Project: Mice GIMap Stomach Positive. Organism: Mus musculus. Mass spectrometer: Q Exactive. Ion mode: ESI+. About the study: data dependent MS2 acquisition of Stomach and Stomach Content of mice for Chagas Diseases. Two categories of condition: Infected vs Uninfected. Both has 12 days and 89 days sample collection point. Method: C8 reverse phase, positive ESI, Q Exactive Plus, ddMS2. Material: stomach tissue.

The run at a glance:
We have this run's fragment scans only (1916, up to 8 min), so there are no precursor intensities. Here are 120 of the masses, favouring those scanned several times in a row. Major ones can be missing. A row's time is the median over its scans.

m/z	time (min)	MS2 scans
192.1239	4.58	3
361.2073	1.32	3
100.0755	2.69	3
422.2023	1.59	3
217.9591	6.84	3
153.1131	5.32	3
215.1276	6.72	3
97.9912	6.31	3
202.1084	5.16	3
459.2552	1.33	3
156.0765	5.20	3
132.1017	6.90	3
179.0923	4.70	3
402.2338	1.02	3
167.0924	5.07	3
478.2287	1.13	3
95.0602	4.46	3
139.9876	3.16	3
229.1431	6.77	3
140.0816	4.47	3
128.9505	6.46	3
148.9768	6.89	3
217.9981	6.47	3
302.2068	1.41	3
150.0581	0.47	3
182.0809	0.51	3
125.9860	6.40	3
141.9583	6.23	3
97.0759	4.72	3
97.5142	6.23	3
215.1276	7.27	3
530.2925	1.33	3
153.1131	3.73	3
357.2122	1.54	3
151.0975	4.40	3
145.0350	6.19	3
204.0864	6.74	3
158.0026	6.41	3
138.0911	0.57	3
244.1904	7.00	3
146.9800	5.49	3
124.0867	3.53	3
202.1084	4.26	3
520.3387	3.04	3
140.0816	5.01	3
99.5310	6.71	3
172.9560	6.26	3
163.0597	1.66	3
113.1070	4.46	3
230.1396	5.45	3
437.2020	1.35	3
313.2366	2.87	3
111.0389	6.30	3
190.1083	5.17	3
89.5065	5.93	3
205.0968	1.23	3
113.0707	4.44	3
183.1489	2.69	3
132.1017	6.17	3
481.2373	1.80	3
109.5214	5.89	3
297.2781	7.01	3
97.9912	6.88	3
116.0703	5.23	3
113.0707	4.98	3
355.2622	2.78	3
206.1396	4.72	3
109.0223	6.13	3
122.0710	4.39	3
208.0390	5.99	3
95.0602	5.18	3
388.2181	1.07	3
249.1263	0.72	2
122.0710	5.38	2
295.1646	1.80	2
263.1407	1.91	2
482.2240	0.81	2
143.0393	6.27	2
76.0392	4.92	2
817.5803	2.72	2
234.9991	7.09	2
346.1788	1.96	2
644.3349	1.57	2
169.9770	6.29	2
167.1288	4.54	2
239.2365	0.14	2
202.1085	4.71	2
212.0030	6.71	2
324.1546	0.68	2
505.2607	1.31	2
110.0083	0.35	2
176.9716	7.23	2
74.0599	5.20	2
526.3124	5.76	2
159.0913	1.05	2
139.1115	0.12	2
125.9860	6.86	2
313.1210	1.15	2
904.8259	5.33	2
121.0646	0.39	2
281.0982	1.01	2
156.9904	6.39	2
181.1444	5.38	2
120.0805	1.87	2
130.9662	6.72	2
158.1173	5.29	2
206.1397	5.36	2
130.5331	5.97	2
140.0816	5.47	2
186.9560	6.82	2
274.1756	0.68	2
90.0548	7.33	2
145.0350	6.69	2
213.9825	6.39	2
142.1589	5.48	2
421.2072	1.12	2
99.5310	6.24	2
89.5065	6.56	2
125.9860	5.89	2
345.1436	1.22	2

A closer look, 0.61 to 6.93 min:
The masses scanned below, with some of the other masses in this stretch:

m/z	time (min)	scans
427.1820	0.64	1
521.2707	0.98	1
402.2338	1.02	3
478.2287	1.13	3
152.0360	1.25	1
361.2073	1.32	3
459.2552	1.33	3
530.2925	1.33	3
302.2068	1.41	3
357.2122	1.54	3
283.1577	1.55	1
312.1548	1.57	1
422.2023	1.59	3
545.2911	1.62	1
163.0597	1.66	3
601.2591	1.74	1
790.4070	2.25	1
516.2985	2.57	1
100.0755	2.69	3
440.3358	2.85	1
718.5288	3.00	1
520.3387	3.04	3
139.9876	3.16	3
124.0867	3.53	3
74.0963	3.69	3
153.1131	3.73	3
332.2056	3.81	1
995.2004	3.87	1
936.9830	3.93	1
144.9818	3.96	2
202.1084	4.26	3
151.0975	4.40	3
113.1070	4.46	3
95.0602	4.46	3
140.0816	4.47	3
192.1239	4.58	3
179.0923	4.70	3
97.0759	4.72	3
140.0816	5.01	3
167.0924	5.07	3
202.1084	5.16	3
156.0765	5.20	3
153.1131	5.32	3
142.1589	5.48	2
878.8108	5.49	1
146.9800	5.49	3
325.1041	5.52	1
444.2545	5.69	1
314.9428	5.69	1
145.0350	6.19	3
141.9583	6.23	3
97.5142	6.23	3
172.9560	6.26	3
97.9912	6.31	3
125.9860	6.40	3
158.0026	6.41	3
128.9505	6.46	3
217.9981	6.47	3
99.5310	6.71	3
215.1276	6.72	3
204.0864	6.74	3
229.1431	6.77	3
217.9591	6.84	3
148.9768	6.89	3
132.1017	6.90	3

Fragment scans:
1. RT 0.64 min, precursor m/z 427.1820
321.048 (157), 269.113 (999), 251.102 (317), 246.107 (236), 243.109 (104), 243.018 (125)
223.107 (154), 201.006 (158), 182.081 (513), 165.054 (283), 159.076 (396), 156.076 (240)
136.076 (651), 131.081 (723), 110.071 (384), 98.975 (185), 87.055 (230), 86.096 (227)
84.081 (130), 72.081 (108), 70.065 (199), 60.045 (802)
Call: Ion C18H27N4O8+, likely [M+H]+ of C18H26N4O8; structure open. Confidence 0.76.
Possible structures for C18H26N4O8 [M+H]+ (probability):
- CC(NC(=O)C(N)CO)C(=O)NC(CO)C(=O)NC(Cc1ccc(O)cc1)C(=O)O (in silico), p=0.09
- CC(N)C(=O)NC(CO)C(=O)NC(CO)C(=O)NC(Cc1ccc(O)cc1)C(=O)O (in silico), p=0.06
- something else, p=0.85
Annotated peaks:
- m/z 60.045 C2H6NO+
- m/z 70.065 C4H8N+
- m/z 72.081 C4H10N+
- m/z 84.081 C5H10N+
- m/z 86.096 C5H12N+
- m/z 87.055 C3H7N2O+
- m/z 110.071 C5H8N3+
- m/z 131.081 C5H11N2O2+
- m/z 136.076 C8H10NO+
- m/z 156.076 C6H10N3O2+
- m/z 159.076 C6H11N2O3+
- m/z 165.054 C9H9O3+
- m/z 182.081 C9H12NO3+
- m/z 223.107 C11H15N2O3+
- m/z 243.109 C9H15N4O4+
- m/z 246.107 C9H16N3O5+
- m/z 251.102 C12H15N2O4+
- m/z 269.113 C12H17N2O5+

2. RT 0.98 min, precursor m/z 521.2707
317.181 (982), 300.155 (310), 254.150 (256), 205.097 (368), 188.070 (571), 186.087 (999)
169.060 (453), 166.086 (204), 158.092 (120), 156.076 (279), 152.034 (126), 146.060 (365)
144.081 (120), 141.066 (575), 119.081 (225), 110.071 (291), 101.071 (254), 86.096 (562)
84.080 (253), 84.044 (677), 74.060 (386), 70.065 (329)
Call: Ion formula probably C24H37N6O7+. Confidence 0.60.
Annotated peaks:
- m/z 70.065 C4H8N+
- m/z 74.060 C3H8NO+
- m/z 84.044 C4H6NO+
- m/z 84.080 C5H10N+
- m/z 86.096 C5H12N+
- m/z 101.071 C4H9N2O+
- m/z 110.071 C5H8N3+
- m/z 119.081 C4H11N2O2+
- m/z 141.066 C6H9N2O2+
- m/z 144.081 C10H10N+
- m/z 146.060 C9H8NO+
- m/z 152.034 C7H6NO3+
- m/z 156.076 C6H10N3O2+
- m/z 158.092 C6H12N3O2+
- m/z 166.086 C9H12NO2+
- m/z 169.060 C7H9N2O3+
- m/z 186.087 C7H12N3O3+
- m/z 188.070 C11H10NO2+
- m/z 205.097 C11H13N2O2+
- m/z 254.150 C12H20N3O3+
- m/z 300.155 C13H22N3O5+
- m/z 317.181 C13H25N4O5+

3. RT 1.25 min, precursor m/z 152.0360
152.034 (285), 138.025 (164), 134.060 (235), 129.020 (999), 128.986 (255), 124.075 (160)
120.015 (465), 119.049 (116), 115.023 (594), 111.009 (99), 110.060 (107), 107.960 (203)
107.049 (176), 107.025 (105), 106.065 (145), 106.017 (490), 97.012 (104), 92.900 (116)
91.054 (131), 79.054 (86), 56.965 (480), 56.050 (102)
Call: By mass alone: 56.050 C3H6N+.

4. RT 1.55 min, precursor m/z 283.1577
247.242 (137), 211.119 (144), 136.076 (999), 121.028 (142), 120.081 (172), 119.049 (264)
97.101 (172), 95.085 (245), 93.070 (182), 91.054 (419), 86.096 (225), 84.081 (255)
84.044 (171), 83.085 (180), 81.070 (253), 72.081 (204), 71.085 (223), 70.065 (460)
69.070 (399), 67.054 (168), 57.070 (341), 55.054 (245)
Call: Tentative formulas, best first: C13H23N4OS+, score 0.12. By mass alone: 136.076 C8H10NO+, 120.081 C8H10N+, 97.101 C7H13+, 95.085 C7H11+, 93.070 C7H9+, 91.054 C7H7+, 86.096 C5H12N+, 84.081 C5H10N+, 84.044 C4H6NO+, 83.085 C6H11+, 81.070 C6H9+, 72.081 C4H10N+, 71.085 C5H11+, 70.065 C4H8N+, 69.070 C5H9+, 67.054 C5H7+, 57.070 C4H9+, 55.054 C4H7+.

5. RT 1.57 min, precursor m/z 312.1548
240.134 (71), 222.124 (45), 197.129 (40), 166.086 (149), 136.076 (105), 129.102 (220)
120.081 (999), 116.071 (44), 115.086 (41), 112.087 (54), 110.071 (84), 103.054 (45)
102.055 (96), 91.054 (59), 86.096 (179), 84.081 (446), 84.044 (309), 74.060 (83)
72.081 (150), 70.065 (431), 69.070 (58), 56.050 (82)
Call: Tentative formulas, best first: C14H22N3O5+, score 0.81. Top candidate: [M+H]+ of C14H21N3O5. Under C14H22N3O5+: fragments: 240.134 C11H18N3O3+, 222.124 C11H16N3O2+, 197.129 C10H17N2O2+, 166.086 C9H12NO2+, 136.076 C8H10NO+, 129.102 C6H13N2O+, 120.081 C8H10N+, 116.071 C5H10NO2+, 115.086 C5H11N2O+, 112.087 C5H10N3+, 110.071 C5H8N3+, 103.054 C8H7+, 102.055 C4H8NO2+, 91.054 C7H7+, 86.096 C5H12N+, 84.081 C5H10N+, 84.044 C4H6NO+, 74.060 C3H8NO+, 72.081 C4H10N+, 70.065 C4H8N+, 69.070 C5H9+, 56.050 C3H6N+.

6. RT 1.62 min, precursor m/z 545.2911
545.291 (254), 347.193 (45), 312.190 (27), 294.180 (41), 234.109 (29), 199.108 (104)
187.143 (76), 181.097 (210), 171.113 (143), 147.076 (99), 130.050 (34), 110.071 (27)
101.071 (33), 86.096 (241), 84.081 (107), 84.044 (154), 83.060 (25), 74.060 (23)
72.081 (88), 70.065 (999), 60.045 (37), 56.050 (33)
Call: By mass alone: 171.113 C8H15N2O2+, 147.076 C5H11N2O3+, 86.096 C5H12N+, 84.081 C5H10N+, 84.044 C4H6NO+, 72.081 C4H10N+, 70.065 C4H8N+.

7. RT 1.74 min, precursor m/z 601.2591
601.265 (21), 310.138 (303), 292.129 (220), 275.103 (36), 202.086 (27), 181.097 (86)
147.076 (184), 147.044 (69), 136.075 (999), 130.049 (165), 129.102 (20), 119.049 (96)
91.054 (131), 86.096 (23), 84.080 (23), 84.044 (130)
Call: By mass alone: 147.076 C5H11N2O3+, 136.075 C8H10NO+, 130.049 C5H8NO3+, 91.054 C7H7+, 84.044 C4H6NO+.

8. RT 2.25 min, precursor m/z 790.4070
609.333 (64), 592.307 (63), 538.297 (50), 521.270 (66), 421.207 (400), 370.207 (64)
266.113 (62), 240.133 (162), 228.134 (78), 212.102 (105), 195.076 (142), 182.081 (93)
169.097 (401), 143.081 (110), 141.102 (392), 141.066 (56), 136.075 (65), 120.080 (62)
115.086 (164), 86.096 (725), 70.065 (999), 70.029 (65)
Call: Ion formula probably C36H56N9O11+. Confidence 0.69.
Annotated peaks:
- m/z 70.029 C3H4NO+
- m/z 70.065 C4H8N+
- m/z 86.096 C5H12N+
- m/z 115.086 C5H11N2O+
- m/z 120.080 C8H10N+
- m/z 136.075 C8H10NO+
- m/z 141.066 C6H9N2O2+
- m/z 141.102 C7H13N2O+
- m/z 143.081 C6H11N2O2+
- m/z 169.097 C8H13N2O2+
- m/z 182.081 C9H12NO3+
- m/z 195.076 C9H11N2O3+
- m/z 212.102 C9H14N3O3+
- m/z 228.134 C10H18N3O3+
- m/z 240.133 C11H18N3O3+
- m/z 266.113 C12H16N3O4+
- m/z 592.307 C27H42N7O8+
- m/z 609.333 C27H45N8O8+

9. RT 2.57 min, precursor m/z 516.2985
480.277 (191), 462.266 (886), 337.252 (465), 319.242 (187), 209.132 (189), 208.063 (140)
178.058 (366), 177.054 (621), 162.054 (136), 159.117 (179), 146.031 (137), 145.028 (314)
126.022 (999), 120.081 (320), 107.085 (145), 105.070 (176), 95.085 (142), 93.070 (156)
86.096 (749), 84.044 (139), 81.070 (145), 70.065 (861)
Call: Ion C26H46NO7S+, likely [M+H]+ of C26H45NO7S; structure open. Confidence 0.92.
Possible structures for C26H45NO7S [M+H]+ (probability):
- CC(CCC(=O)NCCS(=O)(=O)O)C1CCC2C3(O)CCC4CC(O)CCC4(C)C3CC(O)C12C, p=0.08
- taurohyocholic acid, CC(CCC(=O)NCCS(=O)(=O)O)C1CCC2C3C(O)C(O)C4CC(O)CCC4(C)C3CCC12C, p=0.03
- something else, p=0.89
Annotated peaks:
- m/z 70.065 C4H8N+
- m/z 81.070 C6H9+
- m/z 84.044 C4H6NO+
- m/z 86.096 C5H12N+
- m/z 93.070 C7H9+
- m/z 95.085 C7H11+
- m/z 105.070 C8H9+
- m/z 107.085 C8H11+
- m/z 120.081 C8H10N+
- m/z 126.022 C2H8NO3S+
- m/z 145.028 C9H5O2+
- m/z 159.117 C12H15+
- m/z 162.054 C9H8NO2+
- m/z 177.054 C10H9O3+
- m/z 208.063 C7H14NO4S+
- m/z 209.132 C16H17+
- m/z 319.242 C24H31+
- m/z 337.252 C24H33O+
- m/z 462.266 C26H40NO4S+
- m/z 480.277 C26H42NO5S+

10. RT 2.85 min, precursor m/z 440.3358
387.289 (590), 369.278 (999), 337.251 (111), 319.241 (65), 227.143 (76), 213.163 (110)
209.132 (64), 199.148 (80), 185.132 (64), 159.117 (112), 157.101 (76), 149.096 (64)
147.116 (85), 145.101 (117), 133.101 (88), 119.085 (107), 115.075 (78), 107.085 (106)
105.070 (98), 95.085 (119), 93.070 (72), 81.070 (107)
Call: Ion C25H46NO5+, likely [M+NH4]+ of C25H42O5; structure open. Confidence 0.96.
Possible structures for C25H42O5 [M+NH4]+ (probability):
- CC(CC(C)C1CCC2C3C(O)CC4CC(O)CCC4(C)C3CC(O)C12C)C(=O)O, p=0.08
- Cholic Acid, Methyl Ester, COC(=O)CCC(C)C1CCC2C3C(O)CC4CC(O)CCC4(C)C3CC(O)C12C, p=0.05
- Homocholic acid, CC(CCCC(=O)O)C1CCC2C3C(O)CC4CC(O)CCC4(C)C3CC(O)C12C, p=0.04
- something else, p=0.83
Annotated peaks:
- m/z 81.070 C6H9+
- m/z 93.070 C7H9+
- m/z 95.085 C7H11+
- m/z 105.070 C8H9+
- m/z 107.085 C8H11+
- m/z 115.075 C6H11O2+
- m/z 119.085 C9H11+
- m/z 133.101 C10H13+
- m/z 145.101 C11H13+
- m/z 147.116 C11H15+
- m/z 149.096 C10H13O+
- m/z 157.101 C12H13+
- m/z 159.117 C12H15+
- m/z 185.132 C14H17+
- m/z 199.148 C15H19+
- m/z 209.132 C16H17+
- m/z 213.163 C16H21+
- m/z 227.143 C16H19O+
- m/z 337.251 C24H33O+
- m/z 369.278 C25H37O2+
- m/z 387.289 C25H39O3+

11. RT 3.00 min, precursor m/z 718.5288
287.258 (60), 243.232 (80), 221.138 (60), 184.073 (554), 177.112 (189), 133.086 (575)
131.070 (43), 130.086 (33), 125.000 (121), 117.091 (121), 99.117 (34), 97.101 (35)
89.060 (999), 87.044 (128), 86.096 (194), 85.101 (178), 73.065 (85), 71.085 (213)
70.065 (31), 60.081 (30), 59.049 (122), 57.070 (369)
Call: By mass alone: 133.086 C6H13O3+, 117.091 C6H13O2+, 89.060 C4H9O2+, 87.044 C4H7O2+, 86.096 C5H12N+, 85.101 C6H13+, 73.065 C4H9O+, 71.085 C5H11+, 59.049 C3H7O+, 57.070 C4H9+.

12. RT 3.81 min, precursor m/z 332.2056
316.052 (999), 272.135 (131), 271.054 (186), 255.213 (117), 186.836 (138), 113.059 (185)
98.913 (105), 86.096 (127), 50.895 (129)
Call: Ion formula probably C16H30NO6+. This scan alone may not settle the call.

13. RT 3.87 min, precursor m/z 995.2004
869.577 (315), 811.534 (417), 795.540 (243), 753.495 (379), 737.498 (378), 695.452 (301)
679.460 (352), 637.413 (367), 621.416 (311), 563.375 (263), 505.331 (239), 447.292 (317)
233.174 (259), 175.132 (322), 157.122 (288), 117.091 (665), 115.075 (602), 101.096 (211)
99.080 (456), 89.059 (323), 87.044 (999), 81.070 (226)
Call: By mass alone: 157.122 C9H17O2+, 117.091 C6H13O2+, 115.075 C6H11O2+, 101.096 C6H13O+, 99.080 C6H11O+, 89.059 C4H9O2+, 87.044 C4H7O2+, 81.070 C6H9+.

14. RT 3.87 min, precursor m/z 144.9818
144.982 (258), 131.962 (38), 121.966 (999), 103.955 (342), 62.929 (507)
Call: Likely inorganic or metal-containing ion. Confidence 0.80.

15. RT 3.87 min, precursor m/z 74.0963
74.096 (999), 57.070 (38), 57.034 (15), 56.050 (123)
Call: Ion formula probably C4H12N+.

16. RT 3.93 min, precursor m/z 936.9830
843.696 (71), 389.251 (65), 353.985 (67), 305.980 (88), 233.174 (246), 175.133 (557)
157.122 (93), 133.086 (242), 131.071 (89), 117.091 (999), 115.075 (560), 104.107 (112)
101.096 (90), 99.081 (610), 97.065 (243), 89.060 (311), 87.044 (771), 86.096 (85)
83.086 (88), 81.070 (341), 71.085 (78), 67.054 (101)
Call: By mass alone: 157.122 C9H17O2+, 133.086 C6H13O3+, 117.091 C6H13O2+, 115.075 C6H11O2+, 104.107 C5H14NO+, 101.096 C6H13O+, 99.081 C6H11O+, 97.065 C6H9O+, 89.060 C4H9O2+, 87.044 C4H7O2+, 86.096 C5H12N+, 83.086 C6H11+, 81.070 C6H9+, 71.085 C5H11+, 67.054 C5H7+.

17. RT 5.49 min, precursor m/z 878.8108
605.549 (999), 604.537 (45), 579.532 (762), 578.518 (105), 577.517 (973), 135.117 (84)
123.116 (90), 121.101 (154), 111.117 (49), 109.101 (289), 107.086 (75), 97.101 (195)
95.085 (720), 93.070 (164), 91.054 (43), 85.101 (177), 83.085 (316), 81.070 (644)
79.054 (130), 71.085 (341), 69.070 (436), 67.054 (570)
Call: By mass alone: 135.117 C10H15+, 123.116 C9H15+, 121.101 C9H13+, 109.101 C8H13+, 107.086 C8H11+, 97.101 C7H13+, 95.085 C7H11+, 93.070 C7H9+, 85.101 C6H13+, 83.085 C6H11+, 81.070 C6H9+, 79.054 C6H7+, 71.085 C5H11+, 69.070 C5H9+, 67.054 C5H7+.

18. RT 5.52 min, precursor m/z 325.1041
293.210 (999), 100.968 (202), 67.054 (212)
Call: Ion formula probably C14H22KO6+. This ion alone may not settle the call.

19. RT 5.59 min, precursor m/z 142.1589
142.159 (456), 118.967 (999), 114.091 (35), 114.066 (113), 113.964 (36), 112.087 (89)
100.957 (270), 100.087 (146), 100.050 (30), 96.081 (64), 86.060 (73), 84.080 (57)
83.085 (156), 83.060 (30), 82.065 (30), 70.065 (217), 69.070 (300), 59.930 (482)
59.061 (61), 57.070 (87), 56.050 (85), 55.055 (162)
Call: Ion formula C9H20N+; adduct and structure open. This scan alone may not settle the call.

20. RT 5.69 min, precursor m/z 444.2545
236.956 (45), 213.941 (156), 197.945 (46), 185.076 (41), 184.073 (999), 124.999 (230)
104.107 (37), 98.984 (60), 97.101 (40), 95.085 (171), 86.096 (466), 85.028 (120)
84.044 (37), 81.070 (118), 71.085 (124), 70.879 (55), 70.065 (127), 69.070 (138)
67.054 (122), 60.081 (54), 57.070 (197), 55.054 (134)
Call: By mass alone: 95.085 C7H11+, 86.096 C5H12N+, 85.028 C4H5O2+, 81.070 C6H9+, 71.085 C5H11+, 70.065 C4H8N+, 69.070 C5H9+, 67.054 C5H7+, 60.081 C3H10N+, 57.070 C4H9+, 55.054 C4H7+.

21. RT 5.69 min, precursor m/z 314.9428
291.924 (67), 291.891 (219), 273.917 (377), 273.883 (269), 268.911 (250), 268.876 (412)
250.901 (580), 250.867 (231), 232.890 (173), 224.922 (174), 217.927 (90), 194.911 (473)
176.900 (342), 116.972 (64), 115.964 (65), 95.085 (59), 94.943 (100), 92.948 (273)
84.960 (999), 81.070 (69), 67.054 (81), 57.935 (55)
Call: Likely inorganic or metal-containing ion. Confidence 0.65.

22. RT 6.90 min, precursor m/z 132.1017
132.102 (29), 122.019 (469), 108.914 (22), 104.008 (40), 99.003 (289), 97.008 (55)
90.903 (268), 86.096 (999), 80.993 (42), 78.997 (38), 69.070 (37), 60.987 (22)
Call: Ion C6H14NO2+, likely [M+H]+ of C6H13NO2; structure open. Much of the strong signal is not assigned to this ion.

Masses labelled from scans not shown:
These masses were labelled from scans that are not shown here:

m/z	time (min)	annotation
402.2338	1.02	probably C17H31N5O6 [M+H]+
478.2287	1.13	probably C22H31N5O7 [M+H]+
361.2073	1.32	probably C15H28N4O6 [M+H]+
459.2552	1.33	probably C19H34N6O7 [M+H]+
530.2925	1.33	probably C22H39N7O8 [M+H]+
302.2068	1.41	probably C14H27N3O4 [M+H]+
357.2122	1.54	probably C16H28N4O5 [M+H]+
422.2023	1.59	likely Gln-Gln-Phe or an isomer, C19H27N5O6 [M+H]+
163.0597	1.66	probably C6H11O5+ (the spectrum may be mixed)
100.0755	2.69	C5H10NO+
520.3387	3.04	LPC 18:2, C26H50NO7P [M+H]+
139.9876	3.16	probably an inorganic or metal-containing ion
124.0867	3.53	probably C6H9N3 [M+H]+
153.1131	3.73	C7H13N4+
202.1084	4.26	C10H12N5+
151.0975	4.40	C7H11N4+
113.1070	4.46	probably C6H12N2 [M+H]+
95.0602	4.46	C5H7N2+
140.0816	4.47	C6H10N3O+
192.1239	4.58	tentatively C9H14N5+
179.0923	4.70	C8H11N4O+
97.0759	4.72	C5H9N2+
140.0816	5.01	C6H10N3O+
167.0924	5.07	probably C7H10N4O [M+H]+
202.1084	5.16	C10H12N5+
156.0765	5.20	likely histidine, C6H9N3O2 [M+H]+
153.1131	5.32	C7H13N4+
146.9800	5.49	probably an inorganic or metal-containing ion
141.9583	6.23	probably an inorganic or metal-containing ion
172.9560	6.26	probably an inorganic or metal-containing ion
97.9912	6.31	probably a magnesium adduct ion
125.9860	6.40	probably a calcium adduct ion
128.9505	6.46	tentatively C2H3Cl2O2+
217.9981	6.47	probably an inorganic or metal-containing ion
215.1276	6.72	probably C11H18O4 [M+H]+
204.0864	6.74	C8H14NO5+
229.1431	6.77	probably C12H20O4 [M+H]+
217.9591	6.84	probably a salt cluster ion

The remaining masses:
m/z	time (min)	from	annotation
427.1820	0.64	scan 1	probably C18H26N4O8 [M+H]+
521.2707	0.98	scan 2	tentatively C24H37N6O7+
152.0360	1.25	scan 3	unassigned
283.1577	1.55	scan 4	unassigned
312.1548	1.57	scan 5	unassigned
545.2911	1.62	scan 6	unassigned
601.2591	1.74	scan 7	unassigned
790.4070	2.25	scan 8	tentatively C36H56N9O11+
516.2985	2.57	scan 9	probably C26H45NO7S [M+H]+
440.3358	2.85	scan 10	probably C25H42O5 [M+NH4]+
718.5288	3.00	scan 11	unassigned
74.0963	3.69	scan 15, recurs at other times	tentatively C4H12N+ (perhaps background, or a peak's tail)
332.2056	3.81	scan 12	tentatively C16H30NO6+
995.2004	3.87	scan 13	unassigned
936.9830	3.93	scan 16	unassigned
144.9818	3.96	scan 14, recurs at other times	probably an inorganic or metal-containing ion (perhaps background, or a peak's tail)
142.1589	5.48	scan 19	probably C9H20N+
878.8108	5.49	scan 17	unassigned
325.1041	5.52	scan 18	tentatively C14H22KO6+
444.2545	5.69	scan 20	unassigned
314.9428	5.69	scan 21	probably an inorganic or metal-containing ion
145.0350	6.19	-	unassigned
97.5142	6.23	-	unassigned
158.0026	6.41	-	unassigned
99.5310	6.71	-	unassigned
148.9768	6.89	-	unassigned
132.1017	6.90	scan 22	probably C6H13NO2 [M+H]+ (the spectrum may be mixed)